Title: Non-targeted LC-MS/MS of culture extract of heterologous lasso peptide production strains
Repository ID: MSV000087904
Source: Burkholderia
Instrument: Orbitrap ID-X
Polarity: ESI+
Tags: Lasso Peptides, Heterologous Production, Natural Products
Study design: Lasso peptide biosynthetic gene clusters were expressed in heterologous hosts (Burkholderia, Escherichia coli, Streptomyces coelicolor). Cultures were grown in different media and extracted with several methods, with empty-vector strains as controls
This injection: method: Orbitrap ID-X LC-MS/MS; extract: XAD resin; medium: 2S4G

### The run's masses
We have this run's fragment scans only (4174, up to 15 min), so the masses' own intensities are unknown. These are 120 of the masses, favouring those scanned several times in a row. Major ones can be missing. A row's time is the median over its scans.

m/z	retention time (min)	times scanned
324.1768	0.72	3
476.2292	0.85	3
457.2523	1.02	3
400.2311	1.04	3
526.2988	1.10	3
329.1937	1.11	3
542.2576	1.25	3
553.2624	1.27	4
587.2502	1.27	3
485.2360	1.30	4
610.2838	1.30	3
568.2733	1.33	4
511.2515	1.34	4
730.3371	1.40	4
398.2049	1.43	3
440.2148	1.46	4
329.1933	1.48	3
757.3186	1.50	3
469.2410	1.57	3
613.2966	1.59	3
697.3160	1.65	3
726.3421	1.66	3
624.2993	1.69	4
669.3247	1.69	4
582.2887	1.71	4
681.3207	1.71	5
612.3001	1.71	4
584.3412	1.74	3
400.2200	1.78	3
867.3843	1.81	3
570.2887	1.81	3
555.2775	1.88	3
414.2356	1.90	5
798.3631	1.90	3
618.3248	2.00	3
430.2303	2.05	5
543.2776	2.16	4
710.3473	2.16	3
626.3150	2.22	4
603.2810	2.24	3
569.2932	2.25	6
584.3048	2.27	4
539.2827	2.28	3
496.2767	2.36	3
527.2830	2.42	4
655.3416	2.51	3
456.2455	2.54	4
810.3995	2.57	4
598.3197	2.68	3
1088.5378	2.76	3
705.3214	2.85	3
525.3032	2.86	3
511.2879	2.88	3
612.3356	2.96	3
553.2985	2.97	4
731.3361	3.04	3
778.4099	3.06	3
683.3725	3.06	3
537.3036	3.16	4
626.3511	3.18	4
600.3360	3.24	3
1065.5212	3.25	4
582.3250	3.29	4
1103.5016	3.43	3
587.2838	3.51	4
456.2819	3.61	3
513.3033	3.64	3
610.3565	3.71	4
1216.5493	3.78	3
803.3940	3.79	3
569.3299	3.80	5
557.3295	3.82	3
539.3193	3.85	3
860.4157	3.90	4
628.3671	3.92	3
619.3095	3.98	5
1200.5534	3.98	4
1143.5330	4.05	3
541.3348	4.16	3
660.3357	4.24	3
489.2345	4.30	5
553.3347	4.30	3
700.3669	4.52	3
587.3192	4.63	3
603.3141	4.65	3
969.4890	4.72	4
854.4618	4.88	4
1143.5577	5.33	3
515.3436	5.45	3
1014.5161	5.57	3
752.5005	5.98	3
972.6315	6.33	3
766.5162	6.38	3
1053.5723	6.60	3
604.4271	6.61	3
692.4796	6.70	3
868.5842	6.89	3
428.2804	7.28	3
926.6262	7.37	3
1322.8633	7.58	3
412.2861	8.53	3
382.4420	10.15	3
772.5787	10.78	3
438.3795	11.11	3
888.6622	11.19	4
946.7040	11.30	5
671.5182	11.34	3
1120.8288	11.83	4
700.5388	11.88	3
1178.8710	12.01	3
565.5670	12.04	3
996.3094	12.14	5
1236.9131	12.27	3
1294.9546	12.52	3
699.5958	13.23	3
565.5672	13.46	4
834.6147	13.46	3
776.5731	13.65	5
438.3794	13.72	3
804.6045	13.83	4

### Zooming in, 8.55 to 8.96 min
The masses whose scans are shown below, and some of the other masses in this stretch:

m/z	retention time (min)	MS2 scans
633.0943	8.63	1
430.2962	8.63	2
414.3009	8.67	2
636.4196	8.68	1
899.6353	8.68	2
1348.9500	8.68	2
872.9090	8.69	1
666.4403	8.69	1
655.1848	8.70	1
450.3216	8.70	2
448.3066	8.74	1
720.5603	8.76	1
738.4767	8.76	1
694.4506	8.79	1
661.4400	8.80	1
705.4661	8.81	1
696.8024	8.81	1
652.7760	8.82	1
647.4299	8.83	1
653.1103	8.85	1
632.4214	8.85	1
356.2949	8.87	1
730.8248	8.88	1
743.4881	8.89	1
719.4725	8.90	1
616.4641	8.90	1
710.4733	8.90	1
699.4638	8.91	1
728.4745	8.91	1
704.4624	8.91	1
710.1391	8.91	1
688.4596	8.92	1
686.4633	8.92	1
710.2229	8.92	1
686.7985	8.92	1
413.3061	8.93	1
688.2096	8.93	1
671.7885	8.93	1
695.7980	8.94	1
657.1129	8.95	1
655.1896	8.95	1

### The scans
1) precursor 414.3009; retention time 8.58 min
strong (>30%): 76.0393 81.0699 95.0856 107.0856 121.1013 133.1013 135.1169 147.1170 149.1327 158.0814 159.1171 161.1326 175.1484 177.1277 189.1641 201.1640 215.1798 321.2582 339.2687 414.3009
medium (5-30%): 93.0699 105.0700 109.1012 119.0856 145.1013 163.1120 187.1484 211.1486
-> Ion formula C26H40NO3+; adduct and structure open. Possibly formed in the source.
Annotated peaks: 414.3009: C26H40NO3+ precursor; 339.2687: C24H35O+ (loss of C2H5NO2); 321.2582: C24H33+ (loss of C2H7NO3); 215.1798: C16H23+ (loss of C10H17NO3); 211.1486: C16H19+; 201.1640: C15H21+; 189.1641: C14H21+; 187.1484: C14H19+; 177.1277: C12H17O+; 175.1484: C13H19+; 163.1120: C11H15O+; 161.1326: C12H17+; 159.1171: C12H15+; 158.0814: C7H12NO3+; 149.1327: C11H17+; 147.1170: C11H15+; 145.1013: C11H13+; 135.1169: C10H15+; 133.1013: C10H13+; 121.1013: C9H13+; 119.0856: C9H11+; 109.1012: C8H13+; 107.0856: C8H11+; 105.0700: C8H9+; 95.0856: C7H11+; 93.0699: C7H9+; 81.0699: C6H9+; 76.0393: C2H6NO2+

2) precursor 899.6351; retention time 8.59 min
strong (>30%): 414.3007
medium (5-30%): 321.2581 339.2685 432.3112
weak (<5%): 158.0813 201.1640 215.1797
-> Ion formula C52H87N2O10+; adduct and structure open.
Annotated peaks: 432.3112: C26H42NO4+; 414.3007: C26H40NO3+; 339.2685: C24H35O+; 321.2581: C24H33+; 201.1640: C15H21+

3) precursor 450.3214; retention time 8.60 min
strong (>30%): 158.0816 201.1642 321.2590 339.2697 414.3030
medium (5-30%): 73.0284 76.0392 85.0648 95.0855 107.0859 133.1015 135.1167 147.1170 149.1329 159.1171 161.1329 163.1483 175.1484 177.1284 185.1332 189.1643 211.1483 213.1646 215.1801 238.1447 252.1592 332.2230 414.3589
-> [M+H]+ of Glycoursodeoxycholic acid (C26H43NO5); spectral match. CC(CCC(=O)NCC(=O)O)C1CCC2C3C(O)CC4CC(O)CCC4(C)C3CCC12C.
Annotated peaks: 339.2697: C24H35O+; 321.2590: C24H33+; 238.1447: C13H20NO3+; 215.1801: C16H23+; 213.1646: C16H21+; 211.1483: C16H19+; 201.1642: C15H21+; 189.1643: C14H21+; 185.1332: C14H17+; 177.1284: C12H17O+; 175.1484: C13H19+; 163.1483: C12H19+; 161.1329: C12H17+; 159.1171: C12H15+; 158.0816: C7H12NO3+; 149.1329: C11H17+; 147.1170: C11H15+; 135.1167: C10H15+; 133.1015: C10H13+; 107.0859: C8H11+; 95.0855: C7H11+; 85.0648: C5H9O+; 76.0392: C2H6NO2+

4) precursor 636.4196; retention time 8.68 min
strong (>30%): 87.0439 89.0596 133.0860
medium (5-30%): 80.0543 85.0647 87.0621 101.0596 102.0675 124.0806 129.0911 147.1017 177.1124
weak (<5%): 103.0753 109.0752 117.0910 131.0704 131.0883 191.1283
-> Ion formula probably C28H62NO14+. This scan alone may not settle the call.
Ranked candidates for C28H58O14 [M+NH4]+: 12% CCOCCOCCOCCOCCOCCOCCOCCOCCOCCOCCOCCOCCOCCO; 8% OCCOCCOCCOCCOCCOCCOCCCCOCCOCCOCCOCCOCCOCCO (in silico); 80% other
Annotated peaks: 177.1124: C8H17O4+; 147.1017: C7H15O3+; 133.0860: C6H13O3+; 131.0704: C6H11O3+; 129.0911: C7H13O2+; 117.0910: C6H13O2+; 103.0753: C5H11O2+; 101.0596: C5H9O2+; 89.0596: C4H9O2+; 87.0439: C4H7O2+; 85.0647: C5H9O+

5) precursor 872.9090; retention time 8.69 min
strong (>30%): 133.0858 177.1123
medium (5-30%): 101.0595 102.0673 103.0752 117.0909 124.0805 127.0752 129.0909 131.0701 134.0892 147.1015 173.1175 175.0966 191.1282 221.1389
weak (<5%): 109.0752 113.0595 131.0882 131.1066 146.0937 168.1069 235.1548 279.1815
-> Low-mass fragments fit 173.1175 C9H17O3+, 147.1015 C7H15O3+, 133.0858 C6H13O3+, 131.0701 C6H11O3+, 129.0909 C7H13O2+, 117.0909 C6H13O2+, 103.0752 C5H11O2+.

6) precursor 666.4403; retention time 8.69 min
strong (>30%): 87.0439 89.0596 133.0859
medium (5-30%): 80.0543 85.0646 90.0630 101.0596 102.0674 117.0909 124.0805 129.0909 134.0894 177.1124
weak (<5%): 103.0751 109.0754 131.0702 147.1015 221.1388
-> Low-mass fragments fit 133.0859 C6H13O3+, 129.0909 C7H13O2+, 117.0909 C6H13O2+, 101.0596 C5H9O2+, 89.0596 C4H9O2+, 87.0439 C4H7O2+, 85.0646 C5H9O+. Formula candidates: C33H64NO12+ 0.21. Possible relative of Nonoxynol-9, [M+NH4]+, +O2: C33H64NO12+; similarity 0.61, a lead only.

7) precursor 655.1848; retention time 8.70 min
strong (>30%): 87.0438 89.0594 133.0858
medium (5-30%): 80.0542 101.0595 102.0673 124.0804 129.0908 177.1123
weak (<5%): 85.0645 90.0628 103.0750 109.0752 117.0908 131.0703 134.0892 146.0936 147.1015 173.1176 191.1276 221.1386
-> Ion formula probably C27H36NaO17+. Another ion of the same compound would help confirm this.
Annotated peaks: 191.1276: C9H19O4+; 177.1123: C8H17O4+; 147.1015: C7H15O3+; 133.0858: C6H13O3+; 129.0908: C7H13O2+; 117.0908: C6H13O2+; 101.0595: C5H9O2+; 89.0594: C4H9O2+; 87.0438: C4H7O2+; 85.0645: C5H9O+

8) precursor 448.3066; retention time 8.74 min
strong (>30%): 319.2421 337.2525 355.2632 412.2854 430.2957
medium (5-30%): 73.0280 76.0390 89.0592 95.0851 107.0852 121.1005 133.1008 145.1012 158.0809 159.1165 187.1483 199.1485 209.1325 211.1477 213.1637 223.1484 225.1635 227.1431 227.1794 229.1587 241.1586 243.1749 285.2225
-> Level 2: glycocholic acid | C26H43NO6 | [M+H-H2O]+ | CC(CCC(O)=NCC(=O)O)C1CCC2C3C(O)CC4CC(O)CCC4(C)C3CC(O)C12C The isomer glycohyocholic acid (CC(CCC(=O)NCC(=O)O)C1CCC2C3C(O)C(O)C4CC(O)CCC4(C)C3CCC12C) fits about as well.
Annotated peaks: 430.2957: C26H40NO4+ (loss of H2O); 412.2854: C26H38NO3+ (loss of 2 H2O); 355.2632: C24H35O2+ (loss of C2H7NO3); 337.2525: C24H33O+; 319.2421: C24H31+; 241.1586: C17H21O+; 229.1587: C16H21O+; 227.1794: C17H23+; 227.1431: C16H19O+; 225.1635: C17H21+; 223.1484: C17H19+; 213.1637: C16H21+; 211.1477: C16H19+; 209.1325: C16H17+; 199.1485: C15H19+; 187.1483: C14H19+; 159.1165: C12H15+; 158.0809: C7H12NO3+; 145.1012: C11H13+; 133.1008: C10H13+; 121.1005: C9H13+; 107.0852: C8H11+; 95.0851: C7H11+; 76.0390: C2H6NO2+

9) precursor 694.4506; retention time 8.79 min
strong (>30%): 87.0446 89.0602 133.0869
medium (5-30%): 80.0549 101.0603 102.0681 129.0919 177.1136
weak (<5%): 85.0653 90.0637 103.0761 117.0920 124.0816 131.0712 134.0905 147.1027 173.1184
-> Low-mass fragments fit 101.0603 C5H9O2+, 89.0602 C4H9O2+, 87.0446 C4H7O2+.

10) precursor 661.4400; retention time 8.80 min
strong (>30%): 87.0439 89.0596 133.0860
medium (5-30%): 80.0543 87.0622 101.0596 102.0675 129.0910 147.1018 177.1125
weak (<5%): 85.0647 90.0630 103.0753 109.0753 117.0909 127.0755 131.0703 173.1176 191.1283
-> Low-mass fragments fit 147.1018 C7H15O3+, 133.0860 C6H13O3+, 129.0910 C7H13O2+, 101.0596 C5H9O2+, 89.0596 C4H9O2+, 87.0439 C4H7O2+.

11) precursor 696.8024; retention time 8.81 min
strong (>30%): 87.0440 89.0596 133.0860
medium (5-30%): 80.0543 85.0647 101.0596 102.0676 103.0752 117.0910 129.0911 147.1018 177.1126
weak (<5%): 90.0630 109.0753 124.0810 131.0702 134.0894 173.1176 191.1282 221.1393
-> Low-mass fragments fit 147.1018 C7H15O3+, 133.0860 C6H13O3+, 129.0911 C7H13O2+, 117.0910 C6H13O2+, 103.0752 C5H11O2+, 101.0596 C5H9O2+, 89.0596 C4H9O2+, 87.0440 C4H7O2+, 85.0647 C5H9O+.

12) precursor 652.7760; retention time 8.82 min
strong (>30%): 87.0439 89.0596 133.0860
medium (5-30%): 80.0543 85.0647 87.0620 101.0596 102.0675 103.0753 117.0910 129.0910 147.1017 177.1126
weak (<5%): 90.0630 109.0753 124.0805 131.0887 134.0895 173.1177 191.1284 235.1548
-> Low-mass fragments fit 147.1017 C7H15O3+, 133.0860 C6H13O3+, 129.0910 C7H13O2+, 117.0910 C6H13O2+, 103.0753 C5H11O2+, 101.0596 C5H9O2+, 89.0596 C4H9O2+, 87.0439 C4H7O2+, 85.0647 C5H9O+.

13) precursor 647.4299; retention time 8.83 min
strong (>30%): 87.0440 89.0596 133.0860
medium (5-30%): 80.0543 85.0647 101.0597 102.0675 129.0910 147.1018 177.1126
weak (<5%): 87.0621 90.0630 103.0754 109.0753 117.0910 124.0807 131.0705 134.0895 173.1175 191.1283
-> Low-mass fragments fit 147.1018 C7H15O3+, 133.0860 C6H13O3+, 129.0910 C7H13O2+, 101.0597 C5H9O2+, 89.0596 C4H9O2+, 87.0440 C4H7O2+, 85.0647 C5H9O+.

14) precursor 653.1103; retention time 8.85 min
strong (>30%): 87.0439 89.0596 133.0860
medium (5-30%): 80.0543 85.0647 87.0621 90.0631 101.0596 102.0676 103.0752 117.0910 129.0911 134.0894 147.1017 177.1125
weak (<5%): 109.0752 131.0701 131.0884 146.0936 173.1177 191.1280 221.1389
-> Low-mass fragments fit 147.1017 C7H15O3+, 133.0860 C6H13O3+, 129.0911 C7H13O2+, 117.0910 C6H13O2+, 103.0752 C5H11O2+, 101.0596 C5H9O2+, 89.0596 C4H9O2+, 87.0439 C4H7O2+, 85.0647 C5H9O+. Formula candidates: C26H25N2O18+ 0.13; C29H26NaO16+ 0.08.

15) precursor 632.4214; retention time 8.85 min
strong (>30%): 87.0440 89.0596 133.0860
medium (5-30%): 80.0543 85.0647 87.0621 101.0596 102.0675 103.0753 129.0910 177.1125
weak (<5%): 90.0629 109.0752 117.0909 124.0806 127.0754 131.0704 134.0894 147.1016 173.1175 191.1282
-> C29H62NO13+; most likely C29H58O13 as [M+NH4]+. No structure assigned.
Ranked candidates for C29H58O13 [M+NH4]+: 20% C=CCOCCOCCOCCOCCOCCOCCOCCOCCOCCOCCOCCOCCOCC; 80% other
Annotated peaks: 191.1282: C9H19O4+; 177.1125: C8H17O4+; 147.1016: C7H15O3+; 133.0860: C6H13O3+; 129.0910: C7H13O2+; 117.0909: C6H13O2+; 103.0753: C5H11O2+; 101.0596: C5H9O2+; 89.0596: C4H9O2+; 87.0440: C4H7O2+; 85.0647: C5H9O+

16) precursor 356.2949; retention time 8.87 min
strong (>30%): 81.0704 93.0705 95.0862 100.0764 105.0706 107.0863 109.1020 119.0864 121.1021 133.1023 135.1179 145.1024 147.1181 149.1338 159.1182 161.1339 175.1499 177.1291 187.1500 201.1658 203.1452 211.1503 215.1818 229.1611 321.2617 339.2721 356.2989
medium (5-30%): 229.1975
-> Low-mass fragments fit 107.0863 C8H11+, 105.0706 C8H9+, 100.0764 C5H10NO+, 95.0862 C7H11+, 93.0705 C7H9+, 81.0704 C6H9+.

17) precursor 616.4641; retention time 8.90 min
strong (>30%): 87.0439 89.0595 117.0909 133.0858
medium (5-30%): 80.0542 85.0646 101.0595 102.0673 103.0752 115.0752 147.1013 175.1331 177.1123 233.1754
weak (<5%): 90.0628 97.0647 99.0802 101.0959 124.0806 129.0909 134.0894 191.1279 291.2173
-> C30H66NO11+; most likely C30H62O11 as [M+NH4]+. No structure assigned.
Annotated peaks: 291.2173: C15H31O5+; 233.1754: C12H25O4+; 191.1279: C9H19O4+; 177.1123: C8H17O4+; 175.1331: C9H19O3+; 147.1013: C7H15O3+; 133.0858: C6H13O3+; 129.0909: C7H13O2+; 117.0909: C6H13O2+; 115.0752: C6H11O2+; 103.0752: C5H11O2+; 101.0959: C6H13O+; 101.0595: C5H9O2+; 99.0802: C6H11O+; 89.0595: C4H9O2+; 87.0439: C4H7O2+; 85.0646: C5H9O+

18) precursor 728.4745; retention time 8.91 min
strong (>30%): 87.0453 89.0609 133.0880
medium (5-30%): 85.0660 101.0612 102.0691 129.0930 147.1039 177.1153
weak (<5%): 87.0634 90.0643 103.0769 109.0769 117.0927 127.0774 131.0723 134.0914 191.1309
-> Ion formula probably C33H71NNaO14+. Another ion of the same compound would help confirm this.

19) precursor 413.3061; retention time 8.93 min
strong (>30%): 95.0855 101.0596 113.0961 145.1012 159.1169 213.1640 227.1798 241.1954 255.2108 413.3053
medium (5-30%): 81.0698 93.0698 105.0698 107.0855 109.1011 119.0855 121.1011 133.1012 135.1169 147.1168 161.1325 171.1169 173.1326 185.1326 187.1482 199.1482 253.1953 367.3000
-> Ion formula C27H41O3+; adduct and structure open.
Annotated peaks: 413.3053: C27H41O3+ precursor; 367.3000: C26H39O+ (loss of CH2O2); 255.2108: C19H27+ (loss of C8H14O3); 253.1953: C19H25+ (loss of C8H16O3); 241.1954: C18H25+ (loss of C9H16O3); 227.1798: C17H23+ (loss of C10H18O3); 213.1640: C16H21+; 199.1482: C15H19+; 187.1482: C14H19+; 185.1326: C14H17+; 173.1326: C13H17+; 171.1169: C13H15+; 161.1325: C12H17+; 159.1169: C12H15+; 147.1168: C11H15+; 145.1012: C11H13+; 135.1169: C10H15+; 133.1012: C10H13+; 121.1011: C9H13+; 119.0855: C9H11+; 113.0961: C7H13O+; 109.1011: C8H13+; 107.0855: C8H11+; 105.0698: C8H9+; 101.0596: C5H9O2+; 95.0855: C7H11+; 93.0698: C7H9+; 81.0698: C6H9+

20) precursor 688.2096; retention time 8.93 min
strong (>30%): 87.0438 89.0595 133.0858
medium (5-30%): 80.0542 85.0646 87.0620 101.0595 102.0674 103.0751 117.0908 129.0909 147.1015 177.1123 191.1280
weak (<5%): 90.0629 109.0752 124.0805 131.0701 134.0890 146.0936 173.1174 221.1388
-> C29H38NO18+ fits the precursor's mass; [M+NH4]+ of C29H34O18. Structure not assigned.
Annotated peaks: 191.1280: C9H19O4+; 177.1123: C8H17O4+; 173.1174: C9H17O3+; 147.1015: C7H15O3+; 133.0858: C6H13O3+; 129.0909: C7H13O2+; 117.0908: C6H13O2+; 103.0751: C5H11O2+; 101.0595: C5H9O2+; 89.0595: C4H9O2+; 87.0438: C4H7O2+; 85.0646: C5H9O+

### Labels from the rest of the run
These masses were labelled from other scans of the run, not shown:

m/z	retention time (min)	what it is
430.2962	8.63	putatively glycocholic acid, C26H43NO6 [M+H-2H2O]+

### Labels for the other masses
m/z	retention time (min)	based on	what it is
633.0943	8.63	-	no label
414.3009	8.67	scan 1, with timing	probably [M+H-2H2O]+ of the molecule that gives 450.3216 (putatively Glycoursodeoxycholic acid)
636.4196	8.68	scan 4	tentatively C28H62NO14+
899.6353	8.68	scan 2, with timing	probably [2M+H]+ of the molecule that gives 450.3216 (putatively Glycoursodeoxycholic acid)
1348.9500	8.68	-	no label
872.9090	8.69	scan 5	no label
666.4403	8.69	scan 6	no label
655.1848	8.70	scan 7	tentatively C27H36NaO17+
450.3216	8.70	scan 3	putatively Glycoursodeoxycholic acid, C26H43NO5 [M+H]+
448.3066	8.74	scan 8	putatively glycocholic acid or an isomer, C26H43NO6 [M+H-H2O]+
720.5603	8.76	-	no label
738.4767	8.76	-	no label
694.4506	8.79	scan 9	no label
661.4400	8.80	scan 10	no label
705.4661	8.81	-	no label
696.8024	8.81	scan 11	no label
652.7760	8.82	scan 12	no label
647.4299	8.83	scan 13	no label
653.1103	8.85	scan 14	no label
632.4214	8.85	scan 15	probably C29H58O13 [M+NH4]+
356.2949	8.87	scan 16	no label
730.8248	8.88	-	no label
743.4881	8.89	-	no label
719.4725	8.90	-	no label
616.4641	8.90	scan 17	probably C30H62O11 [M+NH4]+
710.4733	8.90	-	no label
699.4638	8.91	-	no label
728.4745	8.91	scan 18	tentatively C33H71NNaO14+
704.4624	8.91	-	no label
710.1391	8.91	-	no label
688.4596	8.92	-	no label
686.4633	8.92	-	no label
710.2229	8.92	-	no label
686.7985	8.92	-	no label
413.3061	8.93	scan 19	C27H41O3+
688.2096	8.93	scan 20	probably C29H34O18 [M+NH4]+
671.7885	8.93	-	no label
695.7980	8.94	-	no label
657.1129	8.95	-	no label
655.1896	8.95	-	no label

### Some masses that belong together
- At 8.70 min, 3 masses probably come from one molecule, putatively Glycoursodeoxycholic acid (C26H43NO5): 450.3216 [M+H]+, 414.3009 [M+H-2H2O]+ and 899.6353 [2M+H]+.